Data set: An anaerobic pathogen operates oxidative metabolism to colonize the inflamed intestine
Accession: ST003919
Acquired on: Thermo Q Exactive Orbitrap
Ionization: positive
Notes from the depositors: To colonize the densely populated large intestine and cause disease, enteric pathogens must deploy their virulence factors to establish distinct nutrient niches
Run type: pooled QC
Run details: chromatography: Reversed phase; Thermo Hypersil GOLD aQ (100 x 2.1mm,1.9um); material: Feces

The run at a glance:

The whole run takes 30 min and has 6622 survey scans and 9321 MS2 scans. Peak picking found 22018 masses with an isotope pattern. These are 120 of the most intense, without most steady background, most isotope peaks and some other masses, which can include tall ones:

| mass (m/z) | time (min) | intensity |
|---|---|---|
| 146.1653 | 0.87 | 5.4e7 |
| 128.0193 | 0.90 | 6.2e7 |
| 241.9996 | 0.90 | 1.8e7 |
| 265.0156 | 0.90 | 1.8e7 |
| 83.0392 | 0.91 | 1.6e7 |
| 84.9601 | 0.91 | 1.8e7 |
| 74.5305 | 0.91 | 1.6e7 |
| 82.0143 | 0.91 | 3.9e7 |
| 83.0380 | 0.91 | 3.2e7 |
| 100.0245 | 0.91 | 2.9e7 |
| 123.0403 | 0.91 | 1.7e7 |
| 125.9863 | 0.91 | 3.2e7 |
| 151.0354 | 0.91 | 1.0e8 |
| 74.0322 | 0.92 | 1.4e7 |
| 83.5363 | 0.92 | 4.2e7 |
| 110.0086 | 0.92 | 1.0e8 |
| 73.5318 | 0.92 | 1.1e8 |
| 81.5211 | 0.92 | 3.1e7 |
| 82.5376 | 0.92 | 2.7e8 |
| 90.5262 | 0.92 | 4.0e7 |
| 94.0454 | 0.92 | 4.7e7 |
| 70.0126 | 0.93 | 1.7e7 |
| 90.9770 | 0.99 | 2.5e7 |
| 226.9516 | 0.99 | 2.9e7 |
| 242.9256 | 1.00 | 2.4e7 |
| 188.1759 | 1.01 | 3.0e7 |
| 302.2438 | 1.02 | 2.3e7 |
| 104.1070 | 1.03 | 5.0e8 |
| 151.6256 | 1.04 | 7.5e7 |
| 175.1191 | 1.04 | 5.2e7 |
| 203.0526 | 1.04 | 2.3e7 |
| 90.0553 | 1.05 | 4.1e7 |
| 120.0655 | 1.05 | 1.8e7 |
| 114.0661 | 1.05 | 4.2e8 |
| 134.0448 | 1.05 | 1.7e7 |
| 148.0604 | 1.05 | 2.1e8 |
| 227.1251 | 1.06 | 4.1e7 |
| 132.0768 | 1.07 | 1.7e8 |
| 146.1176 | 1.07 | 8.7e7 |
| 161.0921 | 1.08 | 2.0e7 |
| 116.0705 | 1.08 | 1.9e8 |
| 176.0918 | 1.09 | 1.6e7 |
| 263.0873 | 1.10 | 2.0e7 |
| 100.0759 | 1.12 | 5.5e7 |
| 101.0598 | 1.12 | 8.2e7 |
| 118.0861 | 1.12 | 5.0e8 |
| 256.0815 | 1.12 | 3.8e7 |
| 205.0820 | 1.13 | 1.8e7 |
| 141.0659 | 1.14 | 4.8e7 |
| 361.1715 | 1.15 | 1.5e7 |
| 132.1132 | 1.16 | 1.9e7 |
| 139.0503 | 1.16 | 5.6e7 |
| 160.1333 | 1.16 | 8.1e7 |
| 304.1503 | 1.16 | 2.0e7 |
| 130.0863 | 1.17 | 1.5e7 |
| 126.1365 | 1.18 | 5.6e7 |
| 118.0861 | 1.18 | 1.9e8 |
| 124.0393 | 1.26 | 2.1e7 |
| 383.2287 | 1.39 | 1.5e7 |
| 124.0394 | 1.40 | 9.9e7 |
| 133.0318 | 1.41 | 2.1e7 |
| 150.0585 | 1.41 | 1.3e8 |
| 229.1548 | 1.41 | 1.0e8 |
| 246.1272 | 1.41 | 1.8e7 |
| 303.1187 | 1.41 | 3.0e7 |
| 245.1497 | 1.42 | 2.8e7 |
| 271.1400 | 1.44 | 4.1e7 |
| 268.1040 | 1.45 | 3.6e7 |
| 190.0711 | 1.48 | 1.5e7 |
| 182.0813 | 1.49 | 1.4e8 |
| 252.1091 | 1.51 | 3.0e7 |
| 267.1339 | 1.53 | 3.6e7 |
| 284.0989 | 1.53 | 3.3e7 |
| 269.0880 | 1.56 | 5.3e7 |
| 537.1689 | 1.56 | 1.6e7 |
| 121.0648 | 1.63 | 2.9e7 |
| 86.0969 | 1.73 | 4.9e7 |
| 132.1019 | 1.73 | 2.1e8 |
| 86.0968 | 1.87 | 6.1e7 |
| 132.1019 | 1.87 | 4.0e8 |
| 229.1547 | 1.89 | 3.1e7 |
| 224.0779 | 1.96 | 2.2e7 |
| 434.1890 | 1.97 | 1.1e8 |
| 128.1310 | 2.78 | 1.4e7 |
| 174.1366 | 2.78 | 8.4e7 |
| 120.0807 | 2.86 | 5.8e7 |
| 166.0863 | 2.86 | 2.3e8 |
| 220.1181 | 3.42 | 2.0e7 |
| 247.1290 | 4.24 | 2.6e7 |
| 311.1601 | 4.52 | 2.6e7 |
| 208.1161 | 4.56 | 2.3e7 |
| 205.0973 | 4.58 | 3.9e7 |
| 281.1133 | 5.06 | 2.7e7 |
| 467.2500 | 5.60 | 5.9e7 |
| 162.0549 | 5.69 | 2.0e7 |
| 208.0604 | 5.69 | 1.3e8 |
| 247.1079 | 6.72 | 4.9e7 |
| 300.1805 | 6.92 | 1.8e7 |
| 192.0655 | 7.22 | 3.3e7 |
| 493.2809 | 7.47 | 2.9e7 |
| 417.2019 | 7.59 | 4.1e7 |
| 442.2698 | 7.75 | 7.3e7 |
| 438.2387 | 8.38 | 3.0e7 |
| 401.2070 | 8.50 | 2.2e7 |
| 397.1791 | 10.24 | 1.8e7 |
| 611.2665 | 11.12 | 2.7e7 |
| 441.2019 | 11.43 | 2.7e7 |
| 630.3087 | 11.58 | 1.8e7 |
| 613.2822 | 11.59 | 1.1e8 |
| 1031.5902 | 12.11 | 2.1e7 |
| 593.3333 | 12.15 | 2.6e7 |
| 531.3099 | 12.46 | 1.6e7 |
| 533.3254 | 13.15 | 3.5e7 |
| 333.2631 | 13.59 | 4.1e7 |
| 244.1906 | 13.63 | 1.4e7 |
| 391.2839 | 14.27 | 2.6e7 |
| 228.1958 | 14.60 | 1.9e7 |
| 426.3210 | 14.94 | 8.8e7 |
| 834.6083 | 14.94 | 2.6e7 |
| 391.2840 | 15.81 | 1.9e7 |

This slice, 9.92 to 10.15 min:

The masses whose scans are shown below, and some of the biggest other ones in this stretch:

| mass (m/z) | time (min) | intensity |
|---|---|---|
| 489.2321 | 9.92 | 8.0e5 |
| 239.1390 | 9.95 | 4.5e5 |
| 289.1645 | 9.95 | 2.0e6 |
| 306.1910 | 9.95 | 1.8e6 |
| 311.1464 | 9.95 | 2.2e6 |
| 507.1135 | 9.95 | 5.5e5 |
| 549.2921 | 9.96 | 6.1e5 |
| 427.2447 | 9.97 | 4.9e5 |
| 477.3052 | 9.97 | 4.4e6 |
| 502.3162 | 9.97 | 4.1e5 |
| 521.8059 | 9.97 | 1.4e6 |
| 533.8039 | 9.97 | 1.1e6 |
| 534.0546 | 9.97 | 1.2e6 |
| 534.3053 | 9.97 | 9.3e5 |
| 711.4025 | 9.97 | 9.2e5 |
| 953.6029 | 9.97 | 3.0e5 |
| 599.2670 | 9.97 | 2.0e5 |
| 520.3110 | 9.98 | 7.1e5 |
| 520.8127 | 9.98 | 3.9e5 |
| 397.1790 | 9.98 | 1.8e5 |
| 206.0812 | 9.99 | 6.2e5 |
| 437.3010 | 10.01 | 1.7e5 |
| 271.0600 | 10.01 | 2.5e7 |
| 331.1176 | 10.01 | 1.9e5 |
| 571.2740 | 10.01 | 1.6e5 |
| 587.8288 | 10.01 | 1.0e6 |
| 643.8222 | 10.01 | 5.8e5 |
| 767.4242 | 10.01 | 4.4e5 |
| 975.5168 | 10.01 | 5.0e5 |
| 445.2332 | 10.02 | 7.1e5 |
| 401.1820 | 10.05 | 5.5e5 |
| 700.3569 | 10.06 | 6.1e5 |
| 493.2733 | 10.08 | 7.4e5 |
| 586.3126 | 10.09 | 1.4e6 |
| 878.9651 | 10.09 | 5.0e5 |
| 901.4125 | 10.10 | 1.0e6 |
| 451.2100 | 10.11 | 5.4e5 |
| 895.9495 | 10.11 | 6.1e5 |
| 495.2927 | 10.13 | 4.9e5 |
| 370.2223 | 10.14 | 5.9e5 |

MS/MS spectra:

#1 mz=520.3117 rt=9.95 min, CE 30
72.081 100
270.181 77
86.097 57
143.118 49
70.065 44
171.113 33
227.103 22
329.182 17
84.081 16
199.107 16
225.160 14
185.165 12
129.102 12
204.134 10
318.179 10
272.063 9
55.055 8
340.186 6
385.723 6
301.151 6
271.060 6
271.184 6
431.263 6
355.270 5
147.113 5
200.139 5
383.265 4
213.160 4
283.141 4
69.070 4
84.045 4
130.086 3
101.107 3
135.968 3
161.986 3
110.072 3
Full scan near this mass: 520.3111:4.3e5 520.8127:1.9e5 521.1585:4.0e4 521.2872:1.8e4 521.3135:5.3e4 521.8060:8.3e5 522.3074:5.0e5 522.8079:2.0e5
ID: Ion formula probably C25H46NO10+. This spectrum alone may not be enough to confirm it.

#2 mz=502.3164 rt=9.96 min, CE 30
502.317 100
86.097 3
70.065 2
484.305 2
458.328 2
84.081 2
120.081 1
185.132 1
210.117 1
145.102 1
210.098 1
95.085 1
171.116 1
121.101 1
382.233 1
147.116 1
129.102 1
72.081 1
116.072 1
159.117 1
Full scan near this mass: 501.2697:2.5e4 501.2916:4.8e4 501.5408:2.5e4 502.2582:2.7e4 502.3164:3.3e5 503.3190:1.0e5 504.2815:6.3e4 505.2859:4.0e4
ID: Ion formula C29H44NO6+; adduct and structure open. (p = 0.93).
Assigned peaks: 502.317 = C29H44NO6+ precursor; 484.305 = C29H42NO5+ loss of H2O; 458.328 = C28H44NO4+ loss of CO2; 210.098 = C7H16NO6+; 185.132 = C14H17+; 171.116 = C13H15+; 159.117 = C12H15+; 145.102 = C11H13+; 121.101 = C9H13+; 120.081 = C8H10N+; 116.072 = C5H10NO2+; 95.085 = C7H11+; 86.097 = C5H12N+; 84.081 = C5H10N+; 72.081 = C4H10N+; 70.065 = C4H8N+

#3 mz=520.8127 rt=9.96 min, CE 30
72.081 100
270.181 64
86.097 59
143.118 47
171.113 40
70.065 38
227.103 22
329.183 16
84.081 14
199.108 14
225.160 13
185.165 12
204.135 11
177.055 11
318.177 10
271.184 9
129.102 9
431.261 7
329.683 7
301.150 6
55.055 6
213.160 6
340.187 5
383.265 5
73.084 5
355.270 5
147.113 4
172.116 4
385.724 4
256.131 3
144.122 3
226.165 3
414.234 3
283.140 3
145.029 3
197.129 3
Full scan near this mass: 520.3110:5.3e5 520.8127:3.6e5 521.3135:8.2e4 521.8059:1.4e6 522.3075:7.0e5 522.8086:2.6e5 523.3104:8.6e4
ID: Small ions: 171.113 C8H15N2O2+, 143.118 C7H15N2O+, 129.102 C6H13N2O+, 86.097 C5H12N+, 84.081 C5H10N+, 72.081 C4H10N+, 70.065 C4H8N+, 55.055 C4H7+. Commonly read as 86.097 (leucine or isoleucine immonium), 70.065 (proline immonium), though other structures fit. No formula scored well. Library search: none. The spectrum may be mixed.

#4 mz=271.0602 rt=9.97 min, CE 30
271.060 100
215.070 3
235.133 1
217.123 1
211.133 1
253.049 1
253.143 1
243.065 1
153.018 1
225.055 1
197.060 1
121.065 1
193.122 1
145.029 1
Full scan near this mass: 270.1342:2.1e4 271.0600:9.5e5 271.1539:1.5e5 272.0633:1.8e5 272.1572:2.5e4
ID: Ion formula C15H11O5+; adduct and structure open. (p = 1.00). Likely class: Isoflavonoids.
Assigned peaks: 271.060 = C15H11O5+ precursor; 253.049 = C15H9O4+ loss of H2O; 243.065 = C14H11O4+ loss of CO; 225.055 = C14H9O3+ loss of CH2O2; 215.070 = C13H11O3+ loss of C2O2; 197.060 = C13H9O2+ loss of C2H2O3; 153.018 = C7H5O4+ loss of C8H6O; 145.029 = C9H5O2+ loss of C6H6O3

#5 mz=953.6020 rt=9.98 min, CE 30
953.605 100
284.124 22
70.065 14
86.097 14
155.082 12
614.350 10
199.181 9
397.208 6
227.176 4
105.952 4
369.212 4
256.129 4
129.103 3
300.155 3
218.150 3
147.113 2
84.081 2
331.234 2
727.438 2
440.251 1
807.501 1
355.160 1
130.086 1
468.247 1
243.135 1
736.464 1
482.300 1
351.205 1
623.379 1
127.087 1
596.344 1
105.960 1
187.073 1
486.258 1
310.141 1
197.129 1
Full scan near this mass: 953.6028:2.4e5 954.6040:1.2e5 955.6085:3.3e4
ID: Ion C45H81N10O12+, likely [M+H]+ of C45H80N10O12; structure open. (p = 0.87).
Assigned peaks: 953.605 = C45H81N10O12+ precursor; 727.438 = C37H63N2O12+; 614.350 = C27H48N7O9+; 596.344 = C31H50NO10+; 482.300 = C24H36N9O2+; 331.234 = C15H31N4O4+; 300.155 = C13H22N3O5+; 284.124 = C12H18N3O5+; 256.129 = C11H18N3O4+; 227.176 = C12H23N2O2+; 218.150 = C9H20N3O3+; 199.181 = C11H23N2O+; 187.073 = C8H7N6+; 155.082 = C7H11N2O2+; 147.113 = C6H15N2O2+; 130.086 = C6H12NO2+; 129.103 = C6H13N2O+; 127.087 = C6H11N2O+; 86.097 = C5H12N+; 84.081 = C5H10N+; 70.065 = C4H8N+

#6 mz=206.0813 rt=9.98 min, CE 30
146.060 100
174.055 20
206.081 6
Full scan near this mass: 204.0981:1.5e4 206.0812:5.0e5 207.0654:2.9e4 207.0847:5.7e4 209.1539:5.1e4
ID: Ion formula C11H12NO3+; adduct and structure open. (p = 0.98).
Assigned peaks: 206.081 = C11H12NO3+ precursor; 174.055 = C10H8NO2+ loss of CH4O; 146.060 = C9H8NO+ loss of C2H4O2
Ranked candidates for C11H11NO3 [M+H]+: 0.11 Methyl oxindole-3-acetate, COC(=O)CC1C(=O)Nc2ccccc21; 0.89 not listed

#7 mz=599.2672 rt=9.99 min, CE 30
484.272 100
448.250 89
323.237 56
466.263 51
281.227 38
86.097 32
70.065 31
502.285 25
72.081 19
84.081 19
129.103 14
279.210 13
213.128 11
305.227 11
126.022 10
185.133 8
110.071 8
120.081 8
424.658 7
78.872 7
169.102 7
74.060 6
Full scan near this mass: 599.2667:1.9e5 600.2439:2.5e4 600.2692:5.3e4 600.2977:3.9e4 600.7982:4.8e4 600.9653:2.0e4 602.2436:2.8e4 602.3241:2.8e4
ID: Small ions: 129.103 C6H13N2O+, 120.081 C8H10N+, 110.071 C5H8N3+, 86.097 C5H12N+, 74.060 C3H8NO+, 72.081 C4H10N+, 70.065 C4H8N+. Commonly read as 86.097 (leucine or isoleucine immonium), 70.065 (proline immonium), though other structures fit. Formula candidates: C27H44N4O7PS+ 0.26. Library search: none.

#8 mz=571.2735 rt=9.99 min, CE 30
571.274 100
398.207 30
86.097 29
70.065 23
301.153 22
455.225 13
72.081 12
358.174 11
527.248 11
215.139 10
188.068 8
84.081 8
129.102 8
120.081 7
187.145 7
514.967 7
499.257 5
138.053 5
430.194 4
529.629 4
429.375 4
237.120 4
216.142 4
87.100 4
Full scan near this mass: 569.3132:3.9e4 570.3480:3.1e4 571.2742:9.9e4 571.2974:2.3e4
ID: Ion formula probably C27H40N4NaO8+. Another ion of the same compound would help confirm this. (p = 0.59).
Assigned peaks: 571.274 = C27H40N4NaO8+ precursor; 527.248 = C25H36N4NaO7+ loss of C2H4O; 499.257 = C26H35N4O6+; 455.225 = C19H34N3NaO8+•; 430.194 = C20H29N3NaO6+ loss of C7H11NO2; 358.174 = C17H25N3NaO4+; 301.153 = C15H22N2NaO3+; 215.139 = C10H19N2O3+; 188.068 = C9H11NNaO2+; 138.053 = C5H9NNaO2+; 129.102 = C6H13N2O+; 120.081 = C8H10N+; 86.097 = C5H12N+; 84.081 = C5H10N+; 72.081 = C4H10N+; 70.065 = C4H8N+

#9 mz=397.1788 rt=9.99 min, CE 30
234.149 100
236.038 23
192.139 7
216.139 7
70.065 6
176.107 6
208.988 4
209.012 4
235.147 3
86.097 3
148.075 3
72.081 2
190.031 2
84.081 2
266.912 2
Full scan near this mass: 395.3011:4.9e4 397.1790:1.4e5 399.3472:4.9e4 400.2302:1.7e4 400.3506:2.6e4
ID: Ion formula probably C19H29N2O5S+. (p = 0.81). Likely class: Carboxylic acids and derivatives.
Assigned peaks: 236.038 = C11H10NO3S+ loss of C8H19NO2; 234.149 = C14H20NO2+ loss of C5H9NO3S; 216.139 = C14H18NO+ loss of C5H11NO4S; 192.139 = C12H18NO+; 176.107 = C11H14NO+; 70.065 = C4H8N+

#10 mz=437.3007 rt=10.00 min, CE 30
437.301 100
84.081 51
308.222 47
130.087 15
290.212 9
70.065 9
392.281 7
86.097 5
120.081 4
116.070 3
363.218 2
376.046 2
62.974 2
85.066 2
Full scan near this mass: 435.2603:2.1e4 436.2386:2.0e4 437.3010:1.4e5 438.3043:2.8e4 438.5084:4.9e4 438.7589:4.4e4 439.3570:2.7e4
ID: Level 4: C24H40N2O5 | [M+H]+.
Assigned peaks: 437.301 = C24H41N2O5+ precursor; 308.222 = C18H30NO3+ loss of C6H11NO2; 290.212 = C18H28NO2+ loss of C6H13NO3; 130.087 = C6H12NO2+; 120.081 = C8H10N+; 116.070 = C5H10NO2+; 86.097 = C5H12N+; 84.081 = C5H10N+; 70.065 = C4H8N+

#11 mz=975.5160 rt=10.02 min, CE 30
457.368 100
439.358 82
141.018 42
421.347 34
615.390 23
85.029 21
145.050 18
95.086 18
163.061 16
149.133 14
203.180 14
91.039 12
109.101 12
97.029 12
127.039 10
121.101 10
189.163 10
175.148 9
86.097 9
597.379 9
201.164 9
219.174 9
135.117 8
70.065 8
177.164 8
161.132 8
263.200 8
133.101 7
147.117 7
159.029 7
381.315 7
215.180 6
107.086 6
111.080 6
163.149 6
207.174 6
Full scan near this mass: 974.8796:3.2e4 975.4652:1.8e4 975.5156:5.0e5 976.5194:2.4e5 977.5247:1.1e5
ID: Ion C48H79O20+, likely [M+H]+ of C48H78O20; structure open. (p = 0.93).
Assigned peaks: 615.390 = C36H55O8+; 597.379 = C36H53O7+; 457.368 = C30H49O3+; 439.358 = C30H47O2+; 421.347 = C30H45O+; 381.315 = C27H41O+; 263.200 = C17H27O2+; 219.174 = C15H23O+; 215.180 = C16H23+; 207.174 = C14H23O+; 203.180 = C15H23+; 201.164 = C15H21+; 189.163 = C14H21+; 177.164 = C13H21+; 175.148 = C13H19+; 163.149 = C12H19+; 163.061 = C6H11O5+; 161.132 = C12H17+; 159.029 = C6H7O5+; 149.133 = C11H17+; 147.117 = C11H15+; 145.050 = C6H9O4+; 141.018 = C6H5O4+; 135.117 = C10H15+; 133.101 = C10H13+; 127.039 = C6H7O3+; 121.101 = C9H13+; 111.080 = C7H11O+; 109.101 = C8H13+; 107.086 = C8H11+; 97.029 = C5H5O2+; 95.086 = C7H11+; 91.039 = C3H7O3+; 85.029 = C4H5O2+

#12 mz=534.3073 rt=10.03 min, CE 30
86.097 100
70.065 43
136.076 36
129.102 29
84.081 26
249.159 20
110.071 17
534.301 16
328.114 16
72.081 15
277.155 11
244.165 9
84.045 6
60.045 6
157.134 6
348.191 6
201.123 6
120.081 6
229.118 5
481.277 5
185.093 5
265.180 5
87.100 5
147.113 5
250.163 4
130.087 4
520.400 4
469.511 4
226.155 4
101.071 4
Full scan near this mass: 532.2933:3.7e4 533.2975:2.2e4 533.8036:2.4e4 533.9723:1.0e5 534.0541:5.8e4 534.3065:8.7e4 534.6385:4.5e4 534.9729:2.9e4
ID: Small ions: 157.134 C8H17N2O+, 136.076 C8H10NO+, 129.102 C6H13N2O+, 120.081 C8H10N+, 110.071 C5H8N3+, 86.097 C5H12N+, 84.081 C5H10N+, 84.045 C4H6NO+, 72.081 C4H10N+, 70.065 C4H8N+, 60.045 C2H6NO+. Commonly read as 136.076 (tyrosine immonium), 110.071 (histidine immonium), 86.097 (leucine or isoleucine immonium), though other structures fit. Formula candidates: C30H40N5O4+ 0.10. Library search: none. The spectrum may be mixed.

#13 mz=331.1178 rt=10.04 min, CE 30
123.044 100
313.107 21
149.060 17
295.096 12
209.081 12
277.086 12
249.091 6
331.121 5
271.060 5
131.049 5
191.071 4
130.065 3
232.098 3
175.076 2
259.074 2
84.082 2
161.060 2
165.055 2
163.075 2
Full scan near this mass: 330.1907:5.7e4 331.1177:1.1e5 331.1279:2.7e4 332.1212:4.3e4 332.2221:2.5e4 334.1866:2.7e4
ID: Tentatively 3,4-bis[(3,4-dihydroxyphenyl)methyl]oxolan-2-one, O=C1OCC(Cc2ccc(O)c(O)c2)C1Cc1ccc(O)c(O)c1 (C18H18O6, [M+H]+). (p = 0.54).
Assigned peaks: 331.121 = C18H19O6+ precursor; 313.107 = C18H17O5+ loss of H2O; 295.096 = C18H15O4+ loss of 2 H2O; 277.086 = C18H13O3+ loss of 3 H2O; 271.060 = C15H11O5+ loss of C3H8O; 249.091 = C17H13O2+; 209.081 = C11H13O4+ loss of C7H6O2; 149.060 = C9H9O2+ loss of C9H10O4; 131.049 = C9H7O+; 123.044 = C7H7O2+
Ranked candidates for C18H18O6 [M+H]+: 0.54 3,4-bis[(3,4-dihydroxyphenyl)methyl]oxolan-2-one, O=C1OCC(Cc2ccc(O)c(O)c2)C1Cc1ccc(O)c(O)c1; 0.06 4,4-bis[(3,4-dihydroxyphenyl)methyl]oxolan-2-one, O=C1CC(Cc2ccc(O)c(O)c2)(Cc2ccc(O)c(O)c2)CO1; 0.40 not listed

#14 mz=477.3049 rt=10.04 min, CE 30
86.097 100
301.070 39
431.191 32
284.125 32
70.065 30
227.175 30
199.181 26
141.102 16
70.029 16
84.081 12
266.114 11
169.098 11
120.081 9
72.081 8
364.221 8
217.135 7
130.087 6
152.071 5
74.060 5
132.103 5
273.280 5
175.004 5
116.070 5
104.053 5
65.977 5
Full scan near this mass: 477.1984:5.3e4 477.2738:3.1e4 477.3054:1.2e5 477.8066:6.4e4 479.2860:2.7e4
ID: Small ions: 169.098 C8H13N2O2+, 152.071 C8H10NO2+, 141.102 C7H13N2O+, 130.087 C6H12NO2+, 120.081 C8H10N+, 86.097 C5H12N+, 84.081 C5H10N+, 74.060 C3H8NO+, 72.081 C4H10N+, 70.065 C4H8N+, 70.029 C3H4NO+. Commonly read as 86.097 (leucine or isoleucine immonium), 70.065 (proline immonium), though other structures fit. No formula scored well. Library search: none. The spectrum may be mixed.

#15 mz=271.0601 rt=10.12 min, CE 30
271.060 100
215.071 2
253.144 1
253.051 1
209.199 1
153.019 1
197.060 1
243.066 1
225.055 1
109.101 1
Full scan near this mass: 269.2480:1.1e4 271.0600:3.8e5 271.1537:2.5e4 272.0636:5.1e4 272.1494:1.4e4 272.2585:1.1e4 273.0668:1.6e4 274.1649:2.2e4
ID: Ion formula C15H11O5+; adduct and structure open. (p = 1.00). Likely class: Isoflavonoids.
Assigned peaks: 271.060 = C15H11O5+ precursor; 243.066 = C14H11O4+ loss of CO; 225.055 = C14H9O3+ loss of CH2O2; 215.071 = C13H11O3+ loss of C2O2; 197.060 = C13H9O2+ loss of C2H2O3; 153.019 = C7H5O4+ loss of C8H6O

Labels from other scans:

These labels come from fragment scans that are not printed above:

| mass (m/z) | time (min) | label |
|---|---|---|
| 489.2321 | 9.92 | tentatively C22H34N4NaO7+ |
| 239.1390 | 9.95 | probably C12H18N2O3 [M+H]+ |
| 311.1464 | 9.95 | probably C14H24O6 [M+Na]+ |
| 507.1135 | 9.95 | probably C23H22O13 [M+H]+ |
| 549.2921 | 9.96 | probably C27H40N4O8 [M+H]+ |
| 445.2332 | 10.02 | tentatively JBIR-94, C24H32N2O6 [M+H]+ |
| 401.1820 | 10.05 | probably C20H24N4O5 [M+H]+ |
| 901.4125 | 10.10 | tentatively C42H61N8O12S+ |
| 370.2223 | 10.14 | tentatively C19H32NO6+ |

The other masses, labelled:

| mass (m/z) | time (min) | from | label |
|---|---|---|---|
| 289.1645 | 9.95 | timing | probably [M+H]+ of the molecule that gives 311.1464 (C14H24O6) |
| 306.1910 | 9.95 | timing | probably [M+NH4]+ of the molecule that gives 311.1464 (C14H24O6) |
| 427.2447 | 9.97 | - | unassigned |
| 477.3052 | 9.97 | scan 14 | unassigned |
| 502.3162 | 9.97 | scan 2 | C29H44NO6+ |
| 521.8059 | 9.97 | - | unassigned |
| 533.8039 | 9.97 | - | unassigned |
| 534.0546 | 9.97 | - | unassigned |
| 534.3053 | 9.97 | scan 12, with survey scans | probably an isotope peak of 533.8039 |
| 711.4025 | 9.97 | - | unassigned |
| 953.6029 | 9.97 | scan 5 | probably C45H80N10O12 [M+H]+ |
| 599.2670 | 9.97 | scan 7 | unassigned |
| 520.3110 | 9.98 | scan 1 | tentatively C25H46NO10+ |
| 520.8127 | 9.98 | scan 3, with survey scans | probably an isotope peak of 520.3110 |
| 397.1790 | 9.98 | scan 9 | tentatively C19H29N2O5S+ |
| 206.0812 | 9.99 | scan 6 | C11H12NO3+ |
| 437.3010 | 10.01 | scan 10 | probably C24H40N2O5 [M+H]+ |
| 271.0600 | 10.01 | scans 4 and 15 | C15H11O5+ |
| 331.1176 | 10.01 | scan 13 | tentatively 3,4-bis[(3,4-dihydroxyphenyl)methyl]oxolan-2-one, C18H18O6 [M+H]+ |
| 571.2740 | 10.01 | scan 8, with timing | probably [M+Na]+ of the molecule that gives 549.2921 (C27H40N4O8) |
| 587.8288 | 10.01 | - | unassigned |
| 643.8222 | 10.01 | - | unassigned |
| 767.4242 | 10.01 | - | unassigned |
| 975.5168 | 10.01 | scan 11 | probably C48H78O20 [M+H]+ |
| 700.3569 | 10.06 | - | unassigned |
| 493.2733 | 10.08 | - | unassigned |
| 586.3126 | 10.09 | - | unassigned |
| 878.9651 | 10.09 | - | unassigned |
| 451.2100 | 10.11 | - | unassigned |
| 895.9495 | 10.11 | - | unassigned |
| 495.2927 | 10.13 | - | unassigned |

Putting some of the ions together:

- At 9.95 min, 3 masses probably come from one molecule, C14H24O6: 311.1464 [M+Na]+, 289.1645 [M+H]+ and 306.1910 [M+NH4]+.
- At 9.96 min, 2 masses probably come from one molecule, C27H40N4O8: 549.2921 [M+H]+ and 571.2740 [M+Na]+.